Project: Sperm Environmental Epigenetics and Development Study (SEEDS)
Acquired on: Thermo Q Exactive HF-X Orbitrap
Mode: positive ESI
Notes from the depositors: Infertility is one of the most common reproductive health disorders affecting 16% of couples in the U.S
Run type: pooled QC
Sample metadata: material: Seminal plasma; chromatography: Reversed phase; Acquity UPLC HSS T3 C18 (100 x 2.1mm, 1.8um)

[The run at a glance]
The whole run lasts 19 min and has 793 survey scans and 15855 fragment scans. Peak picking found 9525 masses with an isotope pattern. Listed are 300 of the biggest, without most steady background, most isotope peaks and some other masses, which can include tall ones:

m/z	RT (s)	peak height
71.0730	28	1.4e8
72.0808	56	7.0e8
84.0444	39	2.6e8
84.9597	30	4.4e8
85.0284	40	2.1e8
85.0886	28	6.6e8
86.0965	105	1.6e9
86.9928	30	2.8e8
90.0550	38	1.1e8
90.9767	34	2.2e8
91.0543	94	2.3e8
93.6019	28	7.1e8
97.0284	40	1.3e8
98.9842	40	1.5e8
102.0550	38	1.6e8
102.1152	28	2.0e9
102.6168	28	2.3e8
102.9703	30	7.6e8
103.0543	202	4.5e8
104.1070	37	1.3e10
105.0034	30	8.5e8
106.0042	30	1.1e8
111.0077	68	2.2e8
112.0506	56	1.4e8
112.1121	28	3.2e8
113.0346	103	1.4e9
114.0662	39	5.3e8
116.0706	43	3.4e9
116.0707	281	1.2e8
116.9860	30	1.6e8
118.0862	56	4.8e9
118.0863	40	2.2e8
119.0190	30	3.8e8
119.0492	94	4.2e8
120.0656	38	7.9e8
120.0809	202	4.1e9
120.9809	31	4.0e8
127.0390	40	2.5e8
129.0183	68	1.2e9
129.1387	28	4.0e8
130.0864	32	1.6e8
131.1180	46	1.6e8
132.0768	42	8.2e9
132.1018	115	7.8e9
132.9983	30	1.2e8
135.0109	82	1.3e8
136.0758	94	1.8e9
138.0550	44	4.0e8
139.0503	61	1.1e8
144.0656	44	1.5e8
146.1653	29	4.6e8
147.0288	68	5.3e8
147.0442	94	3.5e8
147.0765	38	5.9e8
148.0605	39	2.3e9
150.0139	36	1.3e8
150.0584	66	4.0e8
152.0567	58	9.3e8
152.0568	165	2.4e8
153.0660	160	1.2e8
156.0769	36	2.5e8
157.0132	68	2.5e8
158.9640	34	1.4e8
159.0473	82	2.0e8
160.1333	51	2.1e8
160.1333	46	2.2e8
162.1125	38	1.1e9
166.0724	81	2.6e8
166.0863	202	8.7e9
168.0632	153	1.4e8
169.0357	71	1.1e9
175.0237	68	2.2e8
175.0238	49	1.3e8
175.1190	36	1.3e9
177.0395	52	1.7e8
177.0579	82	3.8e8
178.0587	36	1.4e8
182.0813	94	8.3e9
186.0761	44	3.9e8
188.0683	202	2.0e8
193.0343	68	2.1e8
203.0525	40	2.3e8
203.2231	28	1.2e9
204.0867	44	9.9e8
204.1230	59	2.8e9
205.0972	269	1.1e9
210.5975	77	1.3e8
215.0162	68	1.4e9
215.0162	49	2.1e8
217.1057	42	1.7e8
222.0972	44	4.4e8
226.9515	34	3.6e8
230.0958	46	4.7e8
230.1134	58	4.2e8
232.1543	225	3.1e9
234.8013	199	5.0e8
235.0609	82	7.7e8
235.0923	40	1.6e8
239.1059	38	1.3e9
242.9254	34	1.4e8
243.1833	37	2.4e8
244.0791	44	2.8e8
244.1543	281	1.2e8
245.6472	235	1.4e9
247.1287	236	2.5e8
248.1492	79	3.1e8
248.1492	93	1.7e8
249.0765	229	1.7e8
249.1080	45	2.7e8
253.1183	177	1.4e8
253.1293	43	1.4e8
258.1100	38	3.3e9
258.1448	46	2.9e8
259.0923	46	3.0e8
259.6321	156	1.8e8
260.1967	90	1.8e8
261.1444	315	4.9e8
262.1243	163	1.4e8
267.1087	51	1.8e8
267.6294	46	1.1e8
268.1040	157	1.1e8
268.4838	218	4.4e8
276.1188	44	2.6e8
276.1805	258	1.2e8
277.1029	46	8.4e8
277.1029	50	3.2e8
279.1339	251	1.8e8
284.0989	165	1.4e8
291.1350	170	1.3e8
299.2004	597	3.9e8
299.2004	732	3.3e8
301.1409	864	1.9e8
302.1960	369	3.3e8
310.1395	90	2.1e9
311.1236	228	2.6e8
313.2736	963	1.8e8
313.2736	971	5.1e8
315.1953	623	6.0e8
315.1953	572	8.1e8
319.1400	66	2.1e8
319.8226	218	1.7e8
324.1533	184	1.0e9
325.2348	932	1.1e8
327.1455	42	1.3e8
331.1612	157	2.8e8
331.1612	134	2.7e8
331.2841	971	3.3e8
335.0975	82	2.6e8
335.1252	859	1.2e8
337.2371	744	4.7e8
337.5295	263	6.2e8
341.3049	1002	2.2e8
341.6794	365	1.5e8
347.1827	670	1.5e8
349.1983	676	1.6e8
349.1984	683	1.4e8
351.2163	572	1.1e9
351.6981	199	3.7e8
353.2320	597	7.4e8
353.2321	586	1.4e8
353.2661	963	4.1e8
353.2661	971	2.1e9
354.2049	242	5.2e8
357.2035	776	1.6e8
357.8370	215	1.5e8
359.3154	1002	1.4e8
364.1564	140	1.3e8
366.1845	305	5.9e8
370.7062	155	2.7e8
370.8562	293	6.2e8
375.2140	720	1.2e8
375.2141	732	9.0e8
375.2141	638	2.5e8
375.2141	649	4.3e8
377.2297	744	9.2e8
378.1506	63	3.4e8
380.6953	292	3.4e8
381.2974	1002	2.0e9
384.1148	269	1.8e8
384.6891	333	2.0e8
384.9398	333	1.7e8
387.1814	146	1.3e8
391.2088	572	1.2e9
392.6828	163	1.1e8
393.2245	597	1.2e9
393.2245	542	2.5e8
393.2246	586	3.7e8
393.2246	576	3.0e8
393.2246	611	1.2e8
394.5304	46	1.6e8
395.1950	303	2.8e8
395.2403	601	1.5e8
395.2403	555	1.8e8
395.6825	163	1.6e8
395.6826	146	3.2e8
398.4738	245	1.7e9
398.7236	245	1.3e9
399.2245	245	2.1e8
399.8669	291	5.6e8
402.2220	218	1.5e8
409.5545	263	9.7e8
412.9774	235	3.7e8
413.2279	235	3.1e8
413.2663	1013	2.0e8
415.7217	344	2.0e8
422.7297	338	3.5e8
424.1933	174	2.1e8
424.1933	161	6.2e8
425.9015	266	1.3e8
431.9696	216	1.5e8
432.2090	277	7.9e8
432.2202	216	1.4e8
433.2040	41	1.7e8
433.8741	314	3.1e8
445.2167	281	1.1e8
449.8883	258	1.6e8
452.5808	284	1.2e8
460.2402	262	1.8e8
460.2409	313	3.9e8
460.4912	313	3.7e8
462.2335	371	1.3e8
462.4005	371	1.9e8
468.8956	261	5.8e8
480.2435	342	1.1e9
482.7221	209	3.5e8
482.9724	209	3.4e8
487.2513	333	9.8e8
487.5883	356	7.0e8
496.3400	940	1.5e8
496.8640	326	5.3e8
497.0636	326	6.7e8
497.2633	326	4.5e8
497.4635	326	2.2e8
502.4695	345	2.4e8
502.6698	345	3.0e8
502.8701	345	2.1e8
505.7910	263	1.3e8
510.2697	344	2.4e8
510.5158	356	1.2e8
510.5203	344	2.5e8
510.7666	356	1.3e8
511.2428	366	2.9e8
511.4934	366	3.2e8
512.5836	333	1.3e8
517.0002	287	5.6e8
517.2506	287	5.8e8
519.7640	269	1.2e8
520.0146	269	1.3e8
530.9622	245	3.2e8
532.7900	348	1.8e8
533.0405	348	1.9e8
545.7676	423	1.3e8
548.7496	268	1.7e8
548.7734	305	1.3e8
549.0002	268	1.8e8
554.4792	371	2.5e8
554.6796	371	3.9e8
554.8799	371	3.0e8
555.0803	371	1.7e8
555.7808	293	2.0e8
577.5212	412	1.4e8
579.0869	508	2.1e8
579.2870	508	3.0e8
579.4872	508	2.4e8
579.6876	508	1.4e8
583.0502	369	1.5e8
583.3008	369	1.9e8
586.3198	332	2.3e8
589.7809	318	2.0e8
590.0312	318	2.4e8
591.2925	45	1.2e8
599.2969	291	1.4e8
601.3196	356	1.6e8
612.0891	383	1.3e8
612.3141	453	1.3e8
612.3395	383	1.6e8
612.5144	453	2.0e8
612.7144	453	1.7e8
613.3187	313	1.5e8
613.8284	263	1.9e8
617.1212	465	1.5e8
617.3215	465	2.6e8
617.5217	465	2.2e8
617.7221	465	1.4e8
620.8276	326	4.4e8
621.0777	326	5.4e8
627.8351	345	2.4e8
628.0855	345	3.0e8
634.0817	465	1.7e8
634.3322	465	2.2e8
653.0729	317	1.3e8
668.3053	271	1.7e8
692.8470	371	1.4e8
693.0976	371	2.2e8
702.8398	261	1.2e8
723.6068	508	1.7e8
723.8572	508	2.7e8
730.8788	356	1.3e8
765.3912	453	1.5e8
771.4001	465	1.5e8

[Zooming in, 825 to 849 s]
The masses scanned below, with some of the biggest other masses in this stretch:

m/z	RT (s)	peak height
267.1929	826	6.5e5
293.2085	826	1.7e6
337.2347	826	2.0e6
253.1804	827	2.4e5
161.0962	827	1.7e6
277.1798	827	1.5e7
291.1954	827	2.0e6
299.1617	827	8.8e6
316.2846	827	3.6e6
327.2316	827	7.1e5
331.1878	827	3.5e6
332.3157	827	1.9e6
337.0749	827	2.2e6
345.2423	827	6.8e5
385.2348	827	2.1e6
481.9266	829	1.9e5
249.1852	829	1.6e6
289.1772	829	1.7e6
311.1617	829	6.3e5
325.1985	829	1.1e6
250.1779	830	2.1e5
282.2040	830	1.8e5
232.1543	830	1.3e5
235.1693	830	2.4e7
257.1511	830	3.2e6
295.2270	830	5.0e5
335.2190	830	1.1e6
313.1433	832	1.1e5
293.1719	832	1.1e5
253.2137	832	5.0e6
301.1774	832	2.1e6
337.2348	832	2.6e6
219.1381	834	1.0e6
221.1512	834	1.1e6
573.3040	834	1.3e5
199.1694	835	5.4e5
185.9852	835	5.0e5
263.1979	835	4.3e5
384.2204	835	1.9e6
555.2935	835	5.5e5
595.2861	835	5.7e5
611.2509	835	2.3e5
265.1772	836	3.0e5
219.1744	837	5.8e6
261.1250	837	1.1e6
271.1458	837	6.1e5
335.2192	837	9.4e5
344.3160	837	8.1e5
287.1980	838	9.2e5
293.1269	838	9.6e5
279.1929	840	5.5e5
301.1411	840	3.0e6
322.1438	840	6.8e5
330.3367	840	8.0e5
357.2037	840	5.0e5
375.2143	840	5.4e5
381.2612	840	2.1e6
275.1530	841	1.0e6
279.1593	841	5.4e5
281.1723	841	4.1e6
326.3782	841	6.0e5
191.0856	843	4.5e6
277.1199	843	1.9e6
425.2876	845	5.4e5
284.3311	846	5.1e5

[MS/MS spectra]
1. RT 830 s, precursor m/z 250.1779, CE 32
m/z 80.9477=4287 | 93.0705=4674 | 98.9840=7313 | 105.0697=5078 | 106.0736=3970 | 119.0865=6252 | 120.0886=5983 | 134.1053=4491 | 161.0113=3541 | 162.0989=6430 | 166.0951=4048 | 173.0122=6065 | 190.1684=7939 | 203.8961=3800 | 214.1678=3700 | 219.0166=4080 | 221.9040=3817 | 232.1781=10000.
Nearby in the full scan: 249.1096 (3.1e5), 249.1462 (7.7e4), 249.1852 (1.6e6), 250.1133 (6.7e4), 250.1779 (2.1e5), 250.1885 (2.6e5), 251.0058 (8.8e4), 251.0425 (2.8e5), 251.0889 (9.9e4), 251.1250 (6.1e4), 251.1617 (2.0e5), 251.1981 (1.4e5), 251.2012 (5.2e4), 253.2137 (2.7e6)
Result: Unassigned. The spectrum may be mixed.

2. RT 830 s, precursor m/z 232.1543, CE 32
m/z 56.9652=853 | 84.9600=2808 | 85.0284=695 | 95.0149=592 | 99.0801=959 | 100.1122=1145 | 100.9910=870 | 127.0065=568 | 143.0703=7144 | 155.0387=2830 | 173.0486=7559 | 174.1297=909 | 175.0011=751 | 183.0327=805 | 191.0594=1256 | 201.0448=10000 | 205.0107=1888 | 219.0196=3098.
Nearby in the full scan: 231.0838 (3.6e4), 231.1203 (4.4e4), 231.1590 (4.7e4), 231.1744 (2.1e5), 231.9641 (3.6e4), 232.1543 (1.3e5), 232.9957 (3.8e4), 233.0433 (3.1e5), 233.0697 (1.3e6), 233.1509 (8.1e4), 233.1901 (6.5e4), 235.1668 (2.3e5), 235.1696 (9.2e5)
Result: Precursor loses C5H8O4 to 100.1122. By mass alone: 143.0703 C7H11O3+, 100.1122 C6H14N+, 85.0284 C4H5O2+.

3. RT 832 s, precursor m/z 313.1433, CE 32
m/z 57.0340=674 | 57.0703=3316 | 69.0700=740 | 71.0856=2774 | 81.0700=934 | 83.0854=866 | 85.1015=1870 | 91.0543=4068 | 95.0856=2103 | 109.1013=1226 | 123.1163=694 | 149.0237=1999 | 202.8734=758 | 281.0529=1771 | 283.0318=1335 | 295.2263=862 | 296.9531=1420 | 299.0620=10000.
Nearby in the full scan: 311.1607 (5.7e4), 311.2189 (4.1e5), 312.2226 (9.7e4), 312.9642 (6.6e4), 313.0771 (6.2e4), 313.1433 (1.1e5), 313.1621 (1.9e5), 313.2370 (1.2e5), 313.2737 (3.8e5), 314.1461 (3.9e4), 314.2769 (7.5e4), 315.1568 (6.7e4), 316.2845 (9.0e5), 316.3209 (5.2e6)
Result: By mass alone: 109.1013 C8H13+, 95.0856 C7H11+, 91.0543 C7H7+, 85.1015 C6H13+, 83.0854 C6H11+, 81.0700 C6H9+, 71.0856 C5H11+, 69.0700 C5H9+, 57.0703 C4H9+, 57.0340 C3H5O+. The spectrum may be mixed.

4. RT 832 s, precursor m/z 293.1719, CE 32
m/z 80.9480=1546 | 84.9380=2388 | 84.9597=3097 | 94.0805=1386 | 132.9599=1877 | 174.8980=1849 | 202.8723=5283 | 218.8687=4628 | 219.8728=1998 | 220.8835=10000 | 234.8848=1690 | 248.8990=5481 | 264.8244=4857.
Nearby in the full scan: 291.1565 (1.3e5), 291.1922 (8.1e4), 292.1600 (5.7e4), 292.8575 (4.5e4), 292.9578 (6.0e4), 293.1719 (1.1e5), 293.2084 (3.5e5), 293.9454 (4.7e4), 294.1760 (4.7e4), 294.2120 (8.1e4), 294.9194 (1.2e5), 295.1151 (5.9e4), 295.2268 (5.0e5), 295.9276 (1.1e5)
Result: Reads as inorganic or metal-containing ion. (p = 0.80) The spectrum may be mixed.

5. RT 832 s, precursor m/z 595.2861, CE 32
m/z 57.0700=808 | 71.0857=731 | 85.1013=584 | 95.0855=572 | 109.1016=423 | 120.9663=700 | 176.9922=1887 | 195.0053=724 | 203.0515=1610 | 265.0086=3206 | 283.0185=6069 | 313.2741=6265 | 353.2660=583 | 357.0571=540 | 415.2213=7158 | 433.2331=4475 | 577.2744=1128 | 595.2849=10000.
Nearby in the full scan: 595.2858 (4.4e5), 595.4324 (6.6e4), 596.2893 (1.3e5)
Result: Probably LPI 16:0, C25H49O12P, as [M+Na]+. (p = 0.83).
Peak formulas, by exact mass:
m/z 595.2849 C25H49NaO12P+ (precursor)
m/z 577.2744 C25H47NaO11P+ (loss of H2O)
m/z 433.2331 C19H39NaO7P+
m/z 415.2213 C19H37NaO6P+
m/z 357.0571 C9H19NaO11P+
m/z 353.2660 C19H38NaO4+
m/z 313.2741 C19H37O3+
m/z 283.0185 C6H13NaO9P+
m/z 265.0086 C6H11NaO8P+
m/z 176.9922 C3H7NaO5P+
m/z 109.1016 C8H13+
m/z 95.0855 C7H11+
m/z 85.1013 C6H13+
m/z 71.0857 C5H11+
m/z 57.0700 C4H9+

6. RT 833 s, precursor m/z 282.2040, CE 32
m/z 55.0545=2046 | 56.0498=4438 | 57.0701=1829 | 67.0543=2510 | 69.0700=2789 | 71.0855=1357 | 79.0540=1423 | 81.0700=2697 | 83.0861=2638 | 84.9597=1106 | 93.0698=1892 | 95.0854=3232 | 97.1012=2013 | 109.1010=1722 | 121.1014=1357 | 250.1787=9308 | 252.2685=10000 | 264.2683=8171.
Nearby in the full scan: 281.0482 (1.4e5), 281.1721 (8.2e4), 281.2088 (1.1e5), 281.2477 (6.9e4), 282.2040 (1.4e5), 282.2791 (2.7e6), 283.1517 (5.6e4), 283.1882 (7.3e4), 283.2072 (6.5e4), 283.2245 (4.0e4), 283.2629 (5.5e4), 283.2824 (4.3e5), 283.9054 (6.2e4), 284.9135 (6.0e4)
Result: Precursor loses CH4O to 250.1787. By mass alone: 97.1012 C7H13+, 83.0861 C6H11+, 81.0700 C6H9+, 79.0540 C6H7+, 71.0855 C5H11+, 69.0700 C5H9+, 67.0543 C5H7+, 57.0701 C4H9+, 56.0498 C3H6N+, 55.0545 C4H7+. The spectrum may be mixed.

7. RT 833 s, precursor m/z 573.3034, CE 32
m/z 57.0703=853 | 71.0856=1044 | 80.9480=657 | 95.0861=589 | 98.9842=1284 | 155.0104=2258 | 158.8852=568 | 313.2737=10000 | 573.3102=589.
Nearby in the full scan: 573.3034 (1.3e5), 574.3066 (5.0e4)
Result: Elutes with scan 5, and together they fit one molecule, C25H49O12P, as [M+Na]+ there and [M+H]+ here. Probably LPI 16:0, C25H49O12P, as [M+H]+. (p = 0.78).
Peak formulas, by exact mass:
m/z 573.3102 C25H50O12P+ (precursor)
m/z 313.2737 C19H37O3+
m/z 155.0104 C3H8O5P+
m/z 98.9842 H4O4P+
m/z 95.0861 C7H11+
m/z 71.0856 C5H11+
m/z 57.0703 C4H9+

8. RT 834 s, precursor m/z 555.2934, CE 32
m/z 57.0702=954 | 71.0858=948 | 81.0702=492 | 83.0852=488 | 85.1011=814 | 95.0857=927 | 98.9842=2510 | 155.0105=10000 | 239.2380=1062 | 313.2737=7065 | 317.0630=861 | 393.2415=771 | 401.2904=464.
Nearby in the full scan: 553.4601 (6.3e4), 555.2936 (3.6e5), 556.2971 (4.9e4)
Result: Probably LPI 16:0, C25H49O12P, as [M+H-H2O]+. (p = 0.83).
Peak formulas, by exact mass:
m/z 401.2904 C22H41O6+
m/z 393.2415 C19H38O6P+
m/z 317.0630 C9H18O10P+
m/z 313.2737 C19H37O3+
m/z 239.2380 C16H31O+
m/z 155.0105 C3H8O5P+
m/z 98.9842 H4O4P+
m/z 95.0857 C7H11+
m/z 85.1011 C6H13+
m/z 83.0852 C6H11+
m/z 81.0702 C6H9+
m/z 71.0858 C5H11+
m/z 57.0702 C4H9+

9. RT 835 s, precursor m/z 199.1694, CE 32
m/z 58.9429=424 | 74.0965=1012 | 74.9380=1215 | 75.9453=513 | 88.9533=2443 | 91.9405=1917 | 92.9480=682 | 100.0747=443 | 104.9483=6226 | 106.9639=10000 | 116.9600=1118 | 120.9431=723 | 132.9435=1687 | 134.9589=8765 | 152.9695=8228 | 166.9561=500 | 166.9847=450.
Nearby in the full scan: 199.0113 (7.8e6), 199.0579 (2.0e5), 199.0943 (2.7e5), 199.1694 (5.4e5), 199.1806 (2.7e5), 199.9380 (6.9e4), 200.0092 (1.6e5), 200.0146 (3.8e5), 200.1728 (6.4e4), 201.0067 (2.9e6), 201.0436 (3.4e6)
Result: Best ion formula, uncertain: C12H23O2+. The call may need more than this one scan. Some main peaks are unassigned, so the spectrum may be mixed. The spectrum may be mixed.

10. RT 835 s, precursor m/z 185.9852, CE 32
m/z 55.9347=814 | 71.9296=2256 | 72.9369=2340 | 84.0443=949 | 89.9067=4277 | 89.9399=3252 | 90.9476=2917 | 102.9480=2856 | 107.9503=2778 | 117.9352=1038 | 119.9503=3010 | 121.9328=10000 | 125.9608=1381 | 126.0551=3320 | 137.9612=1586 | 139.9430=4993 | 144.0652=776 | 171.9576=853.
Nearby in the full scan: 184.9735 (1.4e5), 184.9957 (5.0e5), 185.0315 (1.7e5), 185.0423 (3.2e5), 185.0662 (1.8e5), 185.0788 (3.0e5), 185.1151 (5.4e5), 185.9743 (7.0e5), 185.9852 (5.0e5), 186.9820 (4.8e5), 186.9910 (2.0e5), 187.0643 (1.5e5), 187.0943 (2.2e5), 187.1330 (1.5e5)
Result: Reads as inorganic or metal-containing ion. (p = 0.80) The spectrum may be mixed.

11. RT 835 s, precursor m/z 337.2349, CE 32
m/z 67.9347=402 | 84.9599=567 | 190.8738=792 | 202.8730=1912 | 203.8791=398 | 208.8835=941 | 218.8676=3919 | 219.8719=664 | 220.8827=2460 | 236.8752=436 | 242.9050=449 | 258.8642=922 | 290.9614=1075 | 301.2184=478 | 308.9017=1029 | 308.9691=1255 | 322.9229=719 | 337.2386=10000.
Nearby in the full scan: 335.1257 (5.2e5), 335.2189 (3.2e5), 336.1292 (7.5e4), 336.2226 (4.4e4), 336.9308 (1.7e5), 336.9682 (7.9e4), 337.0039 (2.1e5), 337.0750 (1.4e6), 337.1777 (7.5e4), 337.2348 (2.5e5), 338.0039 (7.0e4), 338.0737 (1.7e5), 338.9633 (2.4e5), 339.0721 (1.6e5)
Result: Best ion formula, uncertain: C18H34NaO4+. This ion alone may not settle the call. The spectrum may be mixed.

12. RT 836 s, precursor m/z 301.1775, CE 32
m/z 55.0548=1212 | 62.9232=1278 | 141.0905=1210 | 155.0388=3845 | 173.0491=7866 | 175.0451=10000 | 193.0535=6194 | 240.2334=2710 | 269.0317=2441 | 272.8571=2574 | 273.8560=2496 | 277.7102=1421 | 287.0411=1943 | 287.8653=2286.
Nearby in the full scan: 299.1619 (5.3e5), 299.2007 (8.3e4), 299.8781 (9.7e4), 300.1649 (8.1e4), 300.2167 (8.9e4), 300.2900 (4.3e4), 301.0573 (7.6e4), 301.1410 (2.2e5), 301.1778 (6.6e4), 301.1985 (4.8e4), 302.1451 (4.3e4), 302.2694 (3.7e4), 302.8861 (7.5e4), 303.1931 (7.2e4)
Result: Best ion formula, uncertain: C17H26NaO3+. This ion alone may not settle the call. Some main peaks are unassigned, so the spectrum may be mixed. The spectrum may be mixed.

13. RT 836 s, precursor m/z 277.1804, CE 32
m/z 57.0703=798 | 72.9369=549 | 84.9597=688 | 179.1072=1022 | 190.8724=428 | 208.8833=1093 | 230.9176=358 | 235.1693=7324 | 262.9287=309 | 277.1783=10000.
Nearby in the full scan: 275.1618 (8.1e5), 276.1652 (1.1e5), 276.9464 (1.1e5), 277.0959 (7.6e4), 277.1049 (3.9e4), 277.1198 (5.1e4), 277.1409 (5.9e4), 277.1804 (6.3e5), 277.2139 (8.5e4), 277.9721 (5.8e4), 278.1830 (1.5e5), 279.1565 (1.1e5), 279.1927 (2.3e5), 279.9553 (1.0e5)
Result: Ranked ion formulas (unconfirmed): C17H25O3+, score 0.47. Precursor loses C2H2O to 235.1693. By mass alone: 57.0703 C4H9+.

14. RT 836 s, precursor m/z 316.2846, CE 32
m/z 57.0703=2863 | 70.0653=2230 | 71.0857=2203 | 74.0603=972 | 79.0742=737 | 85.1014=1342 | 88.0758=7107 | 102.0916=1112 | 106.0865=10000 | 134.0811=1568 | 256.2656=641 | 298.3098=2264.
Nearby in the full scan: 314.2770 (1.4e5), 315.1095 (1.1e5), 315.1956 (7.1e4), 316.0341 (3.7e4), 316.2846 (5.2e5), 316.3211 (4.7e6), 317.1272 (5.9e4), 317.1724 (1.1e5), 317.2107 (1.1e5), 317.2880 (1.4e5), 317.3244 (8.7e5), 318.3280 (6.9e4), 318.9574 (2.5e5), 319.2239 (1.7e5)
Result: Ion C18H38NO3+, likely [M+H]+ of C18H37NO3; structure open. (p = 0.70) The spectrum may be mixed.
Peak formulas, by exact mass:
m/z 134.0811 C5H12NO3+
m/z 106.0865 C4H12NO2+
m/z 102.0916 C5H12NO+
m/z 88.0758 C4H10NO+
m/z 85.1014 C6H13+
m/z 74.0603 C3H8NO+
m/z 71.0857 C5H11+
m/z 70.0653 C4H8N+
m/z 57.0703 C4H9+
Candidates for C18H37NO3 [M+H]+, with the chance of each:
N,N-bis(2-hydroxyethyl)tetradecanamide, CCCCCCCCCCCCCC(=O)N(CCO)CCO 25%
other 75%

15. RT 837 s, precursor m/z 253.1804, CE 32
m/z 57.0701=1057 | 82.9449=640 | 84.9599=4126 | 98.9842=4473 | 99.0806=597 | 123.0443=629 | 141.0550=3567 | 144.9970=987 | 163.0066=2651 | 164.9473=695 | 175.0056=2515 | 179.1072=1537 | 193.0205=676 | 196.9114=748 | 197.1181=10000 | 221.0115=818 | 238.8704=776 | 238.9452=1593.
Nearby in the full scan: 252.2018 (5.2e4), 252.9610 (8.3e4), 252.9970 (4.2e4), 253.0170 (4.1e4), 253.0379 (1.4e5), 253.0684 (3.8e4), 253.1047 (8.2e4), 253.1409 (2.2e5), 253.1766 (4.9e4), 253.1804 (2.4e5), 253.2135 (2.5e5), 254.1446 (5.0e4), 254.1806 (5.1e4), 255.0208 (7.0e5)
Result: Best ion formula, uncertain: C15H25O3+. (p = 0.61) The spectrum may be mixed.
Peak formulas, by exact mass:
m/z 197.1181 C11H17O3+ (loss of C4H8)
m/z 179.1072 C11H15O2+ (loss of C4H10O)
m/z 141.0550 C7H9O3+
m/z 123.0443 C7H7O2+
m/z 99.0806 C6H11O+
m/z 57.0701 C4H9+

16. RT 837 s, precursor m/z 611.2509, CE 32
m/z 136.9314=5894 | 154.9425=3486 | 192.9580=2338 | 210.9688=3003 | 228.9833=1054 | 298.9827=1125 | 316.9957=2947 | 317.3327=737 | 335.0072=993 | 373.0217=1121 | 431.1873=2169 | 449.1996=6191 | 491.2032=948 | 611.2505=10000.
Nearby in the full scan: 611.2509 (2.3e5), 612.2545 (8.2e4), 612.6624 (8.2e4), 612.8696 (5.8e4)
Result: Ranked ion formulas (unconfirmed): C28H46NaO9P2+, score 0.34. Precursor loses C6H10O5 to 449.1996, C6H12O6 to 431.1873.

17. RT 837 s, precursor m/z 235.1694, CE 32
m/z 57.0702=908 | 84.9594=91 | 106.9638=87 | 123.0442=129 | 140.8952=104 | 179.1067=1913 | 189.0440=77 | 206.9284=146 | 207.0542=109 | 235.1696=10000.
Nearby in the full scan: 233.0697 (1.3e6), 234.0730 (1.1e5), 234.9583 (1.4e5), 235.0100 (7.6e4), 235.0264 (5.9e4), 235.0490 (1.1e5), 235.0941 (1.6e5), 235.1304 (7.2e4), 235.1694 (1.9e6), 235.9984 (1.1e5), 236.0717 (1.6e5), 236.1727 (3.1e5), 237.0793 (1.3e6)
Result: [M+H]+ of C15H22O2, probably 3,5-Ditert-butyl-4-hydroxybenzaldehyde, CC(C)(C)c1cc(C=O)cc(C(C)(C)C)c1O. (p = 0.87).
Peak formulas, by exact mass:
m/z 235.1696 C15H23O2+ (precursor)
m/z 179.1067 C11H15O2+ (*c1cc(C=O)cc(C(C)(C)C)c1O)
m/z 123.0442 C7H7O2+
m/z 57.0702 C4H9+ (*C(C)(C)C)
Candidates for C15H22O2 [M+H]+, with the chance of each:
3,5-Ditert-butyl-4-hydroxybenzaldehyde, CC(C)(C)c1cc(C=O)cc(C(C)(C)C)c1O 87%
3,5-Di-tert-butylsalicylaldehyde, CC(C)(C)c1cc(C=O)c(O)c(C(C)(C)C)c1 6%
other 7%

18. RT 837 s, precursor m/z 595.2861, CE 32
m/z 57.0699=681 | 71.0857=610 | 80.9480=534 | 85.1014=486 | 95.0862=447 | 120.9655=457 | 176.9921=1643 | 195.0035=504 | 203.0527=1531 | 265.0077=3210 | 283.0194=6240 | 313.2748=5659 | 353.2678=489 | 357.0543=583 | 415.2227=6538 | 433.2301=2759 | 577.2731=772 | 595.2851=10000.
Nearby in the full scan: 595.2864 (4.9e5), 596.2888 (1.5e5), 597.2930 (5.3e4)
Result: Probably LPI 16:0, C25H49O12P, as [M+Na]+. (p = 0.83).
Peak formulas, by exact mass:
m/z 595.2851 C25H49NaO12P+ (precursor)
m/z 415.2227 C19H37NaO6P+
m/z 313.2748 C19H37O3+
m/z 283.0194 C6H13NaO9P+
m/z 265.0077 C6H11NaO8P+
m/z 203.0527 C6H12NaO6+
m/z 195.0035 C3H9NaO6P+
m/z 176.9921 C3H7NaO5P+
m/z 95.0862 C7H11+
m/z 85.1014 C6H13+
m/z 71.0857 C5H11+
m/z 57.0699 C4H9+

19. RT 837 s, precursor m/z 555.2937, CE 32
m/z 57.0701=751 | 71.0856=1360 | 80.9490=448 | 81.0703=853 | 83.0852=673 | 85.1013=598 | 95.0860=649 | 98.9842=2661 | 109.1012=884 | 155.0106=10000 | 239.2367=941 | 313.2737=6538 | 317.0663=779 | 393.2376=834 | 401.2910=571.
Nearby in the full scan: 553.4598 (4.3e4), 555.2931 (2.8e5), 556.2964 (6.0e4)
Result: Probably LPI 16:0, C25H49O12P, as [M+H-H2O]+. (p = 0.83).
Peak formulas, by exact mass:
m/z 401.2910 C22H41O6+
m/z 313.2737 C19H37O3+
m/z 239.2367 C16H31O+
m/z 155.0106 C3H8O5P+
m/z 109.1012 C8H13+
m/z 98.9842 H4O4P+
m/z 95.0860 C7H11+
m/z 85.1013 C6H13+
m/z 83.0852 C6H11+
m/z 81.0703 C6H9+
m/z 71.0856 C5H11+
m/z 57.0701 C4H9+

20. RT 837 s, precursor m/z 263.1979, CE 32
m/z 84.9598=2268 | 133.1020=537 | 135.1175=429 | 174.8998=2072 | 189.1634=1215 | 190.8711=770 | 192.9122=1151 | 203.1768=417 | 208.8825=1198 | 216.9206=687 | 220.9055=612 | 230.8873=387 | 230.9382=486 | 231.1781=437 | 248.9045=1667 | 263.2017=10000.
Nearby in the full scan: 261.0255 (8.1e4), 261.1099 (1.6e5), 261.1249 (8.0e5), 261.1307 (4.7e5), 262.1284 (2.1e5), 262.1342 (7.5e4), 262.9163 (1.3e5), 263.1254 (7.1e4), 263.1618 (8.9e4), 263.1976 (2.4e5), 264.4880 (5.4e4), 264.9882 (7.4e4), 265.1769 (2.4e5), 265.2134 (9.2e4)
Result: Reads as inorganic or metal-containing ion. This scan alone may not settle the call. (p = 0.78) The spectrum may be mixed.

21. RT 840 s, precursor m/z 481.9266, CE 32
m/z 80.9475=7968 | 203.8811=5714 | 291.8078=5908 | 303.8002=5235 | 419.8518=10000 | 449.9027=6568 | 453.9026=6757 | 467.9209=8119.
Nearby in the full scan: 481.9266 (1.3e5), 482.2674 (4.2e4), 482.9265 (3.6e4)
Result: Reads as inorganic or metal-containing ion. (p = 0.80)

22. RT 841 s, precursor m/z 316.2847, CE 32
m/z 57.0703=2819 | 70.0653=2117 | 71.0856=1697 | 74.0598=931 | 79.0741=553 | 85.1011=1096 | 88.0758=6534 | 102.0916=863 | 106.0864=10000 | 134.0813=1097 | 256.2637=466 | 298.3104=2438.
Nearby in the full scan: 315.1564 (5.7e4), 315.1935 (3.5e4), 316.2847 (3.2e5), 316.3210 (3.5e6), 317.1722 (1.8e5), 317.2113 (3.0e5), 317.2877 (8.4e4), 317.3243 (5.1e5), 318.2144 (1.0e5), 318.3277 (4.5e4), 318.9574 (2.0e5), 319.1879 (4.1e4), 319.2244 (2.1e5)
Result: Ion C18H38NO3+, likely [M+H]+ of C18H37NO3; structure open. (p = 0.70) The spectrum may be mixed.
Peak formulas, by exact mass:
m/z 256.2637 C16H34NO+ (loss of C2H4O2)
m/z 134.0813 C5H12NO3+
m/z 106.0864 C4H12NO2+
m/z 102.0916 C5H12NO+
m/z 88.0758 C4H10NO+
m/z 85.1011 C6H13+
m/z 74.0598 C3H8NO+
m/z 71.0856 C5H11+
m/z 70.0653 C4H8N+
m/z 57.0703 C4H9+
Candidates for C18H37NO3 [M+H]+, with the chance of each:
N,N-bis(2-hydroxyethyl)tetradecanamide, CCCCCCCCCCCCCC(=O)N(CCO)CCO 25%
other 75%

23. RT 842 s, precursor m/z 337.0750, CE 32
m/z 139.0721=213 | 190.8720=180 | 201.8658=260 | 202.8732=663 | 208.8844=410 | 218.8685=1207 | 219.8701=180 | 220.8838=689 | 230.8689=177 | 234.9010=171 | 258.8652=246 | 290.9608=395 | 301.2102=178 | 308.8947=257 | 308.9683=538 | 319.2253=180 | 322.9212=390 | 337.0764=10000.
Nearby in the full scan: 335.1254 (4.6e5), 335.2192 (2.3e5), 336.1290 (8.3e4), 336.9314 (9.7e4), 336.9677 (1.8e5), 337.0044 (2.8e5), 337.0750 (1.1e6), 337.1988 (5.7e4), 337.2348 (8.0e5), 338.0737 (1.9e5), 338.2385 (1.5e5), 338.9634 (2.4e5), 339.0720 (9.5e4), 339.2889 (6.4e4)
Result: Likely iron adduct ion: Fe2C9H27N3O3+. (p = 0.53) The spectrum may be mixed.

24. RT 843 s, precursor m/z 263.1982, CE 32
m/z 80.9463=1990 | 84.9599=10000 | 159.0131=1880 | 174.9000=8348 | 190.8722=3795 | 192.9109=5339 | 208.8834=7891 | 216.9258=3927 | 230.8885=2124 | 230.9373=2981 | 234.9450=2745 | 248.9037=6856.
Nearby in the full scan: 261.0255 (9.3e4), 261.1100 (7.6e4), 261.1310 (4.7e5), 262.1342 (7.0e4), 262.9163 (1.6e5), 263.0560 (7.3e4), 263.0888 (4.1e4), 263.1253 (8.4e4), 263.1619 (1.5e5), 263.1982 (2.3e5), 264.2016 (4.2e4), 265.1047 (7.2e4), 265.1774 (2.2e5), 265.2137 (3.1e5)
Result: Reads as inorganic or metal-containing ion. (p = 0.80) The spectrum may be mixed.

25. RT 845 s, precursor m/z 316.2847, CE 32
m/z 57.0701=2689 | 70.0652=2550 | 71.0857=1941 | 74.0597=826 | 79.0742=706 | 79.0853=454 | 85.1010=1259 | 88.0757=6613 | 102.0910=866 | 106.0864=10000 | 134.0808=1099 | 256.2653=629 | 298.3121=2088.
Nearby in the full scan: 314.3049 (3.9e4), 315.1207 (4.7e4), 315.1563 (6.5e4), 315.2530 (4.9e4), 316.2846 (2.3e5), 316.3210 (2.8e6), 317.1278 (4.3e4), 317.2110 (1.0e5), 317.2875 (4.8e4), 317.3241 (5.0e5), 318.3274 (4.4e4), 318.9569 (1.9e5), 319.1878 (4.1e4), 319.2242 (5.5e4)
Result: Ion C18H38NO3+, likely [M+H]+ of C18H37NO3; structure open. (p = 0.70) The spectrum may be mixed.
Peak formulas, by exact mass:
m/z 134.0808 C5H12NO3+
m/z 106.0864 C4H12NO2+
m/z 102.0910 C5H12NO+
m/z 88.0757 C4H10NO+
m/z 85.1010 C6H13+
m/z 74.0597 C3H8NO+
m/z 71.0857 C5H11+
m/z 70.0652 C4H8N+
m/z 57.0701 C4H9+
Candidates for C18H37NO3 [M+H]+, with the chance of each:
N,N-bis(2-hydroxyethyl)tetradecanamide, CCCCCCCCCCCCCC(=O)N(CCO)CCO 25%
other 75%

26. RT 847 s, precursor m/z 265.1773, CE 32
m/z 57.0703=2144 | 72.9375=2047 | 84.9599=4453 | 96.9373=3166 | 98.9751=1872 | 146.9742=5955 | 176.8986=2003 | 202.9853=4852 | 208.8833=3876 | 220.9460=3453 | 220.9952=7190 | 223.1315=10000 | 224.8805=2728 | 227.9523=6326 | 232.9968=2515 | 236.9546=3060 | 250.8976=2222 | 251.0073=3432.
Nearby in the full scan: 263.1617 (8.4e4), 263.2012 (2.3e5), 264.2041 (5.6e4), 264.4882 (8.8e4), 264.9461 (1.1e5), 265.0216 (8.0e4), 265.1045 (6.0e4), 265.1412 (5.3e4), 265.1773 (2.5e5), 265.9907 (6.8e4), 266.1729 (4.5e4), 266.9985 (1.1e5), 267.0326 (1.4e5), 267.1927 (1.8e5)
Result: Precursor loses C3H6 to 223.1315. By mass alone: 57.0703 C4H9+. The spectrum may be mixed.

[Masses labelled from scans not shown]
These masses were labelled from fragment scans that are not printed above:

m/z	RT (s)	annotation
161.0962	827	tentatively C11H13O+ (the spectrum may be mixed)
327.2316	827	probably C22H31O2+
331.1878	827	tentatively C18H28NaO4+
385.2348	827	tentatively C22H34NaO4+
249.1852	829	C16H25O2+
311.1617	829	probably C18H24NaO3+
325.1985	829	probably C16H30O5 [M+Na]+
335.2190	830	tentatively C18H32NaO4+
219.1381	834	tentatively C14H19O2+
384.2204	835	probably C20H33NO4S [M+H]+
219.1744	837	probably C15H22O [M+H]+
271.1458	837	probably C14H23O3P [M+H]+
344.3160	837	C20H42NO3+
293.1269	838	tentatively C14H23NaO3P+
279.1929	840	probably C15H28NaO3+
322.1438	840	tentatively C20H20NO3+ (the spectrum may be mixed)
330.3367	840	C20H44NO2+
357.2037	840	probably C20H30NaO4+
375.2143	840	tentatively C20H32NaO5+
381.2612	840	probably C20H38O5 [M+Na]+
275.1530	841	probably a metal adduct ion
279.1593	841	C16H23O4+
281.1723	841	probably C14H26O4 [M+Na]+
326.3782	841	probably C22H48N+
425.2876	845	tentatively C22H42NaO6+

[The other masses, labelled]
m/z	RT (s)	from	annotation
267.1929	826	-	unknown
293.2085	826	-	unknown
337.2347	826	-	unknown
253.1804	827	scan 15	tentatively C15H25O3+ (the spectrum may be mixed)
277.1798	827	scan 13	unknown
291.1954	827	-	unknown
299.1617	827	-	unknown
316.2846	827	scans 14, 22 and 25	probably C18H37NO3 [M+H]+ (the spectrum may be mixed)
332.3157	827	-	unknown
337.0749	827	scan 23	probably an iron adduct ion
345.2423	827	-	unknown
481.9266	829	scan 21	probably an inorganic or metal-containing ion
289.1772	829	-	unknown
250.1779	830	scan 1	unknown
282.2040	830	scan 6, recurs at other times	unknown (perhaps background, or a peak's tail)
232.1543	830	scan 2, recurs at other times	unknown (perhaps background, or a peak's tail)
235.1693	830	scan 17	likely 3,5-Ditert-butyl-4-hydroxybenzaldehyde, C15H22O2 [M+H]+, usually a lab contaminant
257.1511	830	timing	probably [M+Na]+ of the molecule that gives 235.1693 (likely 3,5-Ditert-butyl-4-hydroxybenzaldehyde), usually a lab contaminant
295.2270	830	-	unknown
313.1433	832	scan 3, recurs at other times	unknown (perhaps background, or a peak's tail)
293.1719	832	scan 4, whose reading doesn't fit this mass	unknown
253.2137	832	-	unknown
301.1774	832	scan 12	tentatively C17H26NaO3+ (the spectrum may be mixed)
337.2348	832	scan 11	tentatively C18H34NaO4+ (the spectrum may be mixed)
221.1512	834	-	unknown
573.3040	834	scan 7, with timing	probably [M+H]+ of the molecule that gives 595.2861 (likely LPI 16:0)
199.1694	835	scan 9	tentatively C12H23O2+ (the spectrum may be mixed)
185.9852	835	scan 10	probably an inorganic or metal-containing ion
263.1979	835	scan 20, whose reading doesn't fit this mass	unknown
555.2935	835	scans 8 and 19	likely LPI 16:0, C25H49O12P [M+H-H2O]+
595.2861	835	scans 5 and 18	likely LPI 16:0, C25H49O12P [M+Na]+
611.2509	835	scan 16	unknown
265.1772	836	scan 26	unknown
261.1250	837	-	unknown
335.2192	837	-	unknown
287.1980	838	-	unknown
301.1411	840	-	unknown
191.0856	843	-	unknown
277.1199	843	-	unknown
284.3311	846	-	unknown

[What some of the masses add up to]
- At 830 s, 2 masses probably come from one molecule, likely 3,5-Ditert-butyl-4-hydroxybenzaldehyde (C15H22O2), usually a lab contaminant: 235.1693 [M+H]+ and 257.1511 [M+Na]+.
- At 835 s, 2 masses probably come from one molecule, likely LPI 16:0 (C25H49O12P): 595.2861 [M+Na]+ and 573.3040 [M+H]+.